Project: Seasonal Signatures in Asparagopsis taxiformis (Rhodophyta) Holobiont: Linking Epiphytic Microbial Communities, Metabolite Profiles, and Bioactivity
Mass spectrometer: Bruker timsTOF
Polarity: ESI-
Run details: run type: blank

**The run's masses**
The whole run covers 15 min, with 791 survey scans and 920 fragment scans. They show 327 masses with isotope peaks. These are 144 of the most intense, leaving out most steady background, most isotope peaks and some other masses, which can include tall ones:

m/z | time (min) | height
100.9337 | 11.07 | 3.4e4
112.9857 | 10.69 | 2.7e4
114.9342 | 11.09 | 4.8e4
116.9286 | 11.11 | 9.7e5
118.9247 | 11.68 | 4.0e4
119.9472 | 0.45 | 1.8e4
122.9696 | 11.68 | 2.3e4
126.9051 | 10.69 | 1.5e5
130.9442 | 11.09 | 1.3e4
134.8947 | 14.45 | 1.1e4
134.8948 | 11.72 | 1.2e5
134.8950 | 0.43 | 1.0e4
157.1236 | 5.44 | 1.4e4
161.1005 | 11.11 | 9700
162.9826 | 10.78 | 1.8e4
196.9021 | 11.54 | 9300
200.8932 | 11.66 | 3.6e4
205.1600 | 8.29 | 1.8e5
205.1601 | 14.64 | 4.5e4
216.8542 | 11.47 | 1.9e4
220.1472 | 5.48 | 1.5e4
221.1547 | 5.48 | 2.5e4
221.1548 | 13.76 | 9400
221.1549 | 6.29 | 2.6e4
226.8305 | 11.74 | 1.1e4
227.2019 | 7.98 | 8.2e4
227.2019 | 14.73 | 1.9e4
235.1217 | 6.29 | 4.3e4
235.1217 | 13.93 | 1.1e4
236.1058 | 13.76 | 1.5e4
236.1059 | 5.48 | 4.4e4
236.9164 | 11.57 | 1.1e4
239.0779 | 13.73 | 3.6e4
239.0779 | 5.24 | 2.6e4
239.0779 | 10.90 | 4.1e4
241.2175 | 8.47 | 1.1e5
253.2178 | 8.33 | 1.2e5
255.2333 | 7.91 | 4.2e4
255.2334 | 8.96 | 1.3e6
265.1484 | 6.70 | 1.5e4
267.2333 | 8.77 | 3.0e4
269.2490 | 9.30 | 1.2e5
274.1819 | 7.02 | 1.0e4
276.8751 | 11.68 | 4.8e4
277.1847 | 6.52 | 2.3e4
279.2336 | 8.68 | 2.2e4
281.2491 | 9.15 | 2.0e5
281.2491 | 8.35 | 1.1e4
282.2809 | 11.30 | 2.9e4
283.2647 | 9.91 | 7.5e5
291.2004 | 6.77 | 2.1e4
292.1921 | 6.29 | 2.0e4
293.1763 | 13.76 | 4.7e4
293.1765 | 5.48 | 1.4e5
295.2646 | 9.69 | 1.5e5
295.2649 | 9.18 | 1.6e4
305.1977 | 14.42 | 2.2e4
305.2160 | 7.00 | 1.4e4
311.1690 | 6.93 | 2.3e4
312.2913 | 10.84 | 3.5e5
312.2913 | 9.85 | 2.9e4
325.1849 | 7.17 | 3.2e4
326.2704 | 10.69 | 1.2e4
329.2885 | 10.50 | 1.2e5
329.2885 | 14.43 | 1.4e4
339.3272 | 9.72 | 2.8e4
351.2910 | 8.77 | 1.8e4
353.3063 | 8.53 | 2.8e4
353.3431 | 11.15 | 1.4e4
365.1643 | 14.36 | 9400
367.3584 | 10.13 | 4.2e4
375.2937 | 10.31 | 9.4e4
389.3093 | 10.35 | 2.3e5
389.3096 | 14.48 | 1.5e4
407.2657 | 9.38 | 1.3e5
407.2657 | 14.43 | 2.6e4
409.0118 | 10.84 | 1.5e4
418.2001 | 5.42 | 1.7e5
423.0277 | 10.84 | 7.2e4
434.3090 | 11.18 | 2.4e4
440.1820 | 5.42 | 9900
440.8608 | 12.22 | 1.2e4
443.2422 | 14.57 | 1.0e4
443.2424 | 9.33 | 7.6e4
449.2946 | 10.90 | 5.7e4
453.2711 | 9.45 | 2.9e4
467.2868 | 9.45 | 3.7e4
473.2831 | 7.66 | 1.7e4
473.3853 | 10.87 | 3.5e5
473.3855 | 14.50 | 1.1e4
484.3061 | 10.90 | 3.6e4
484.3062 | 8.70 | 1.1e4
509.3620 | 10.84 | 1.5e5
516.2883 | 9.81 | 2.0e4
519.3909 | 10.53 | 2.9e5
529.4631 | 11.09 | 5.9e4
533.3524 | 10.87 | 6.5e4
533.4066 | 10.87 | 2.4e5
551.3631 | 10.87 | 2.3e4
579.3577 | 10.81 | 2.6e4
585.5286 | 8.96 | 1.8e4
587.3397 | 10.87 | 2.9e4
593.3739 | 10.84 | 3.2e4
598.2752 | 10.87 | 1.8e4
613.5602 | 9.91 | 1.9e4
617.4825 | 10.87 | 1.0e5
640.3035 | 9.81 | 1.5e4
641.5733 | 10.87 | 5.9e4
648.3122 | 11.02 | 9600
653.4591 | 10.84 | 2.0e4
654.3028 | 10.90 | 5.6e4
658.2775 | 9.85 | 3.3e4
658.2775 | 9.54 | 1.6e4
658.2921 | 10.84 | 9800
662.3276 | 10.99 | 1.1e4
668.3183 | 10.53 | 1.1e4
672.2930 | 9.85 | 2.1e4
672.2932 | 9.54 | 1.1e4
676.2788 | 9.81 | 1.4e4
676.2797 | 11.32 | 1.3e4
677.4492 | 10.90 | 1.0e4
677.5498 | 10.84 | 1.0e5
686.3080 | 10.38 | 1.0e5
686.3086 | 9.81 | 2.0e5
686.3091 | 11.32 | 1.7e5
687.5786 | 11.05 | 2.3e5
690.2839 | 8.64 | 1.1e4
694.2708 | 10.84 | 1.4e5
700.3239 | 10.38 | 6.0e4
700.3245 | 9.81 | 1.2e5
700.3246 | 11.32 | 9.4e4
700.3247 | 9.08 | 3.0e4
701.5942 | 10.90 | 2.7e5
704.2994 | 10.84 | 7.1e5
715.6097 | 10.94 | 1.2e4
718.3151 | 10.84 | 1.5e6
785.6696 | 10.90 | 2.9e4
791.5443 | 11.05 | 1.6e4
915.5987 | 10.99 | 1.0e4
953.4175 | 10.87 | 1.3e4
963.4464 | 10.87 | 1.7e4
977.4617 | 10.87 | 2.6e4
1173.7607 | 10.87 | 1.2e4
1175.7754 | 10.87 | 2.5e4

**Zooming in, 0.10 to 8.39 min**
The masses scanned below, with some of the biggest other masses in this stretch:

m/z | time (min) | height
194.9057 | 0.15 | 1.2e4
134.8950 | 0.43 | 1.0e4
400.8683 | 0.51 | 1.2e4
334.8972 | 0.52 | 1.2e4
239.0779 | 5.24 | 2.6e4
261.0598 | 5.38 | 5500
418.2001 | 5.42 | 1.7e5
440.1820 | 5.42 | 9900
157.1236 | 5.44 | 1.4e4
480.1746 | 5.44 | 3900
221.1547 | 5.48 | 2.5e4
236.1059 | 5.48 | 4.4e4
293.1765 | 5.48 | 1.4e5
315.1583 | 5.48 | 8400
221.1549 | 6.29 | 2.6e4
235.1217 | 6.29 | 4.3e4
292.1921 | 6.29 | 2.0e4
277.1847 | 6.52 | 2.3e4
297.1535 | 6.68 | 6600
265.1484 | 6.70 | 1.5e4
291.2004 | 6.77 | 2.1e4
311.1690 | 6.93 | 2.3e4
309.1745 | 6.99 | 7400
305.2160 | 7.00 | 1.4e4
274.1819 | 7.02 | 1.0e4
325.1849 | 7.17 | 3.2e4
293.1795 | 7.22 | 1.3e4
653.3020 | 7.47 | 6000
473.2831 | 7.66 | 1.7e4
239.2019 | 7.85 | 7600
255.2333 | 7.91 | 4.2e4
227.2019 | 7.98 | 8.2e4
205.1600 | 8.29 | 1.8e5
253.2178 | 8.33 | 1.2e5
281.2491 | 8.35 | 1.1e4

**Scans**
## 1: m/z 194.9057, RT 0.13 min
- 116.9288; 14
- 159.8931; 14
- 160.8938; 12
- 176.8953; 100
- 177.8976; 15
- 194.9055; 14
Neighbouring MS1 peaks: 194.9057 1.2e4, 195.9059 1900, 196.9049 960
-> Reads as inorganic or metal-containing ion.

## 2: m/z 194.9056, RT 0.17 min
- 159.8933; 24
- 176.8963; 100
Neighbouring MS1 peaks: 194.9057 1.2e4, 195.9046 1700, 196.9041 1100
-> Reads as inorganic or metal-containing ion. A better scan would help confirm this.

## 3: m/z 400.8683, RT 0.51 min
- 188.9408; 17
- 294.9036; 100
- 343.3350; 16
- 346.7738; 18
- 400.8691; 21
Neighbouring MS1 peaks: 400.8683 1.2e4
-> Reads as inorganic or metal-containing ion. A better scan would help confirm this.

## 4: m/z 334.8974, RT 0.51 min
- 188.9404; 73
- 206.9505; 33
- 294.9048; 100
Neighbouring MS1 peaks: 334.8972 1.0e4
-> Reads as inorganic or metal-containing ion.

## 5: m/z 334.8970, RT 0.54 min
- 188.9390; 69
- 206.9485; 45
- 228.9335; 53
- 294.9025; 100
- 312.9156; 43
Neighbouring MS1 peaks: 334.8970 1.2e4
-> Reads as inorganic or metal-containing ion.

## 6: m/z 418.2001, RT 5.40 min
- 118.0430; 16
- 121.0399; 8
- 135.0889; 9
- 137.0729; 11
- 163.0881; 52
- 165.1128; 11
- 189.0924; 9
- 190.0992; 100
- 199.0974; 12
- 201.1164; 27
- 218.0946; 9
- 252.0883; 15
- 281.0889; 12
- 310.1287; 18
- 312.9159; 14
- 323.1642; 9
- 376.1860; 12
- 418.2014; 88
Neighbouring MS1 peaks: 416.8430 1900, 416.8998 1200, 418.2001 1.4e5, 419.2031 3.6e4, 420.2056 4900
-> Ion C22H24N7O2-, likely [M-H]- of C22H25N7O2; structure open.
Assigned peaks: 118.0430 = C8H6O-• | 121.0399 = C6H5N2O- | 137.0729 = C7H9N2O- | 163.0881 = C9H11N2O- | 189.0924 = C12H13O2- | 190.0992 = C10H12N3O- | 201.1164 = C13H15NO-• | 218.0946 = C11H12N3O2- | 252.0883 = C13H10N5O- | 418.2014 = C22H24N7O2- precursor

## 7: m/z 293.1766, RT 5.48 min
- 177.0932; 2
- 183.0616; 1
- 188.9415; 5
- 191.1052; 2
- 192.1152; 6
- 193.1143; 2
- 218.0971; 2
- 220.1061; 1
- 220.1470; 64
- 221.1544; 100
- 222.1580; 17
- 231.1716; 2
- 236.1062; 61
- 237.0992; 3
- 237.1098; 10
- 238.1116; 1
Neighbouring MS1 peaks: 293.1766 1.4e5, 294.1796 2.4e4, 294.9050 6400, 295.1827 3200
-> Tentatively CC(C)(C)C1=CC(O)(CCC(=O)O)C=C(C(C)(C)C)C1=O or a related isomer (C17H26O4, [M-H]-).
Chance of each structure for C17H26O4 [M-H]-: CC(C)(C)C1=CC(O)(CCC(=O)O)C=C(C(C)(C)C)C1=O 0.44 | 2-(3,5-ditert-butyl-4-hydroxyphenoxy)propanoic acid, CC(Oc1cc(C(C)(C)C)c(O)c(C(C)(C)C)c1)C(=O)O 0.10 | something else 0.46
Assigned peaks: 220.1470 = C14H20O2-• | 221.1544 = C14H21O2- loss of C3H4O2 | 236.1062 = C13H16O4-•

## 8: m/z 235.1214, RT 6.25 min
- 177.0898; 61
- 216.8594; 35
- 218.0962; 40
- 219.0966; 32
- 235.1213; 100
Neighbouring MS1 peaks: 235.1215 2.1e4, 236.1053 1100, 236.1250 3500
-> Best ion formula, uncertain: C11H15N4O2-. A better scan would help confirm this.

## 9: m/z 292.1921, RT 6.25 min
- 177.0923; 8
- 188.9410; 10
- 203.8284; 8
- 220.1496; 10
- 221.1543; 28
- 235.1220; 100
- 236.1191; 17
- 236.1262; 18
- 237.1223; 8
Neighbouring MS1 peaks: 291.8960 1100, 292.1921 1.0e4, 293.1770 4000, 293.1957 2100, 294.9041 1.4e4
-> Candidate ion formulas, none certain: C17H26NO3- 0.82. If right, neutral C17H27NO3, [M-H]-. Assuming C17H26NO3-: peaks explained: 221.1543 C14H21O2-, 177.0923 C11H13O2-.

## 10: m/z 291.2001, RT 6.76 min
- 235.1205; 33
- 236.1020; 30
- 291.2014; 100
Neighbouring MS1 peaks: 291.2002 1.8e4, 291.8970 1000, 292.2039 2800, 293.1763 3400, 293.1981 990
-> Best ion formula, uncertain: C15H31O3S-. Another ion of the same compound would help confirm this.

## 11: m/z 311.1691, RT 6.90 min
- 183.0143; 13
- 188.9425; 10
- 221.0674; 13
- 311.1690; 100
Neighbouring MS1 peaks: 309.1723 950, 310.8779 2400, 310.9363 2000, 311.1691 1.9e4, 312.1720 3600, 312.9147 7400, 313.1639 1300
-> Composition C17H27O3S-; not identified further. A better scan would help confirm this.

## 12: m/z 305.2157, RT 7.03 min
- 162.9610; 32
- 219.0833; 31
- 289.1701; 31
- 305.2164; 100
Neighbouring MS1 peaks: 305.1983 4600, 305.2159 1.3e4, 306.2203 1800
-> Best ion formula, uncertain: C16H33O3S-. Another ion of the same compound would help confirm this.

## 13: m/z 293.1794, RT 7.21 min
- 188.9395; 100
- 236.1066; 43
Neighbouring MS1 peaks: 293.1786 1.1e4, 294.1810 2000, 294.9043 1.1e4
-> Composition C14H29O4S-; not identified further. A better scan would help confirm this.

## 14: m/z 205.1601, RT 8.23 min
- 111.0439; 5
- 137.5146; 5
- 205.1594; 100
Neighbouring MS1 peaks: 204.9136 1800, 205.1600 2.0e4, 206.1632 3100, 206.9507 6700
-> Composition C14H21O-; not identified further. A better scan would help confirm this.

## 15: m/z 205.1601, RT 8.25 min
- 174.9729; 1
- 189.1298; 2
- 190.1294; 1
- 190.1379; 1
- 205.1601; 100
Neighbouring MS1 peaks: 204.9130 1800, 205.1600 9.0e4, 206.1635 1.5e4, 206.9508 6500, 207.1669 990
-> Composition C14H21O-; not identified further. A better scan would help confirm this.

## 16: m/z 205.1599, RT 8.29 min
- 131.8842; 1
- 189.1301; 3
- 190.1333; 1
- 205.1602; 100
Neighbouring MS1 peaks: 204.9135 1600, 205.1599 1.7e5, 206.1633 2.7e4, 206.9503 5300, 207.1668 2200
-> Composition C14H21O-; not identified further. A better scan would help confirm this.

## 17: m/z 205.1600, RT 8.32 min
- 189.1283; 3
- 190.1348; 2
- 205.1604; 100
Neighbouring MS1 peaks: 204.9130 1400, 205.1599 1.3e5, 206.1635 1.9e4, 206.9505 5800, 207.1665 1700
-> Tentatively 2,4-di-tert-Butylphenol, CC(C)(C)c1ccc(O)c(C(C)(C)C)c1 (C14H22O, [M-H]-). Class: Benzene and substituted derivatives.
Chance of each structure for C14H22O [M-H]-: 2,4-di-tert-Butylphenol, CC(C)(C)c1ccc(O)c(C(C)(C)C)c1 0.54 | 2,6-Di-tert-butylphenol, CC(C)(C)c1cccc(C(C)(C)C)c1O 0.09 | 2,5-Di-tert-butylphenol, CC(C)(C)c1ccc(C(C)(C)C)c(O)c1 0.06 | something else 0.31
Assigned peaks: 189.1283 = C13H17O- loss of CH4 | 205.1604 = C14H21O- precursor

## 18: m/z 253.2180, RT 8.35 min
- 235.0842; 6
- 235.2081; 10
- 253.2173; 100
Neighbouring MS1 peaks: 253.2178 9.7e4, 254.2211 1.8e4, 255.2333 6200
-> Composition C16H29O2-; not identified further. A better scan would help confirm this.

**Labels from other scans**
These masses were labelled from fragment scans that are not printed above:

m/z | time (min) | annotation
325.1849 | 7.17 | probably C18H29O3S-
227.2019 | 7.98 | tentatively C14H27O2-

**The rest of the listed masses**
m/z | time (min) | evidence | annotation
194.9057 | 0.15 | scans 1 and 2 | probably an inorganic or metal-containing ion
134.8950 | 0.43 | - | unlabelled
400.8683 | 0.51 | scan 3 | probably an inorganic or metal-containing ion
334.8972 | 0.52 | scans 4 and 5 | probably an inorganic or metal-containing ion
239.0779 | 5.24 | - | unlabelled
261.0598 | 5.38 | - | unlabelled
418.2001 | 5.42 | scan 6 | probably C22H25N7O2 [M-H]-
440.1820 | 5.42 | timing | probably [M+Na-2H]- of the molecule that gives 418.2001 (C22H25N7O2)
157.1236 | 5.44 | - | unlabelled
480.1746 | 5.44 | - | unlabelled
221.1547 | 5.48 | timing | probably an in-source fragment of the molecule that gives 293.1765 (tentatively CC(C)(C)C1=CC(O)(CCC(=O)O)C=C(C(C)(C)C)C1=O or an isomer), usually a lab contaminant
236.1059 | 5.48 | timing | probably an in-source fragment of the molecule that gives 293.1765 (tentatively CC(C)(C)C1=CC(O)(CCC(=O)O)C=C(C(C)(C)C)C1=O or an isomer), usually a lab contaminant
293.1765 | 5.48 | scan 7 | tentatively CC(C)(C)C1=CC(O)(CCC(=O)O)C=C(C(C)(C)C)C1=O or an isomer, C17H26O4 [M-H]-, usually a lab contaminant
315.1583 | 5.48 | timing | probably [M+Na-2H]- of the molecule that gives 293.1765 (tentatively CC(C)(C)C1=CC(O)(CCC(=O)O)C=C(C(C)(C)C)C1=O or an isomer), usually a lab contaminant
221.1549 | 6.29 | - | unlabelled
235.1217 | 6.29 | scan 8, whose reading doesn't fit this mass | unlabelled
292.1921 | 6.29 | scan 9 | unlabelled
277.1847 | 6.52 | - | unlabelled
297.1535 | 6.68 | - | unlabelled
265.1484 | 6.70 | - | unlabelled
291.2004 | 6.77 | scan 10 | tentatively C15H31O3S-
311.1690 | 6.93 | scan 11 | probably C17H27O3S-
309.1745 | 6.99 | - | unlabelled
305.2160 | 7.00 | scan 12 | tentatively C16H33O3S-
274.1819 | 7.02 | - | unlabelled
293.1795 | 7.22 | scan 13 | probably C14H29O4S-
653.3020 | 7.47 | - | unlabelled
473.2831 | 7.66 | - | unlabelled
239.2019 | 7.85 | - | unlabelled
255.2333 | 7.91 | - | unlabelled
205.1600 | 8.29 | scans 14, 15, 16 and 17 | tentatively 2,4-di-tert-Butylphenol, C14H22O [M-H]-, usually a lab contaminant
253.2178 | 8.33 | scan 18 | probably C16H29O2-
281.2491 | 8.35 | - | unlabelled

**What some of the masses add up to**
- At 5.42 min, 2 masses probably come from one molecule, C22H25N7O2: 418.2001 [M-H]- and 440.1820 [M+Na-2H]-.
- At 5.48 min, 4 masses probably come from one molecule, tentatively CC(C)(C)C1=CC(O)(CCC(=O)O)C=C(C(C)(C)C)C1=O or an isomer (C17H26O4), usually a lab contaminant: 293.1765 [M-H]-, 315.1583 [M+Na-2H]-, 221.1547 fragment and 236.1059 fragment.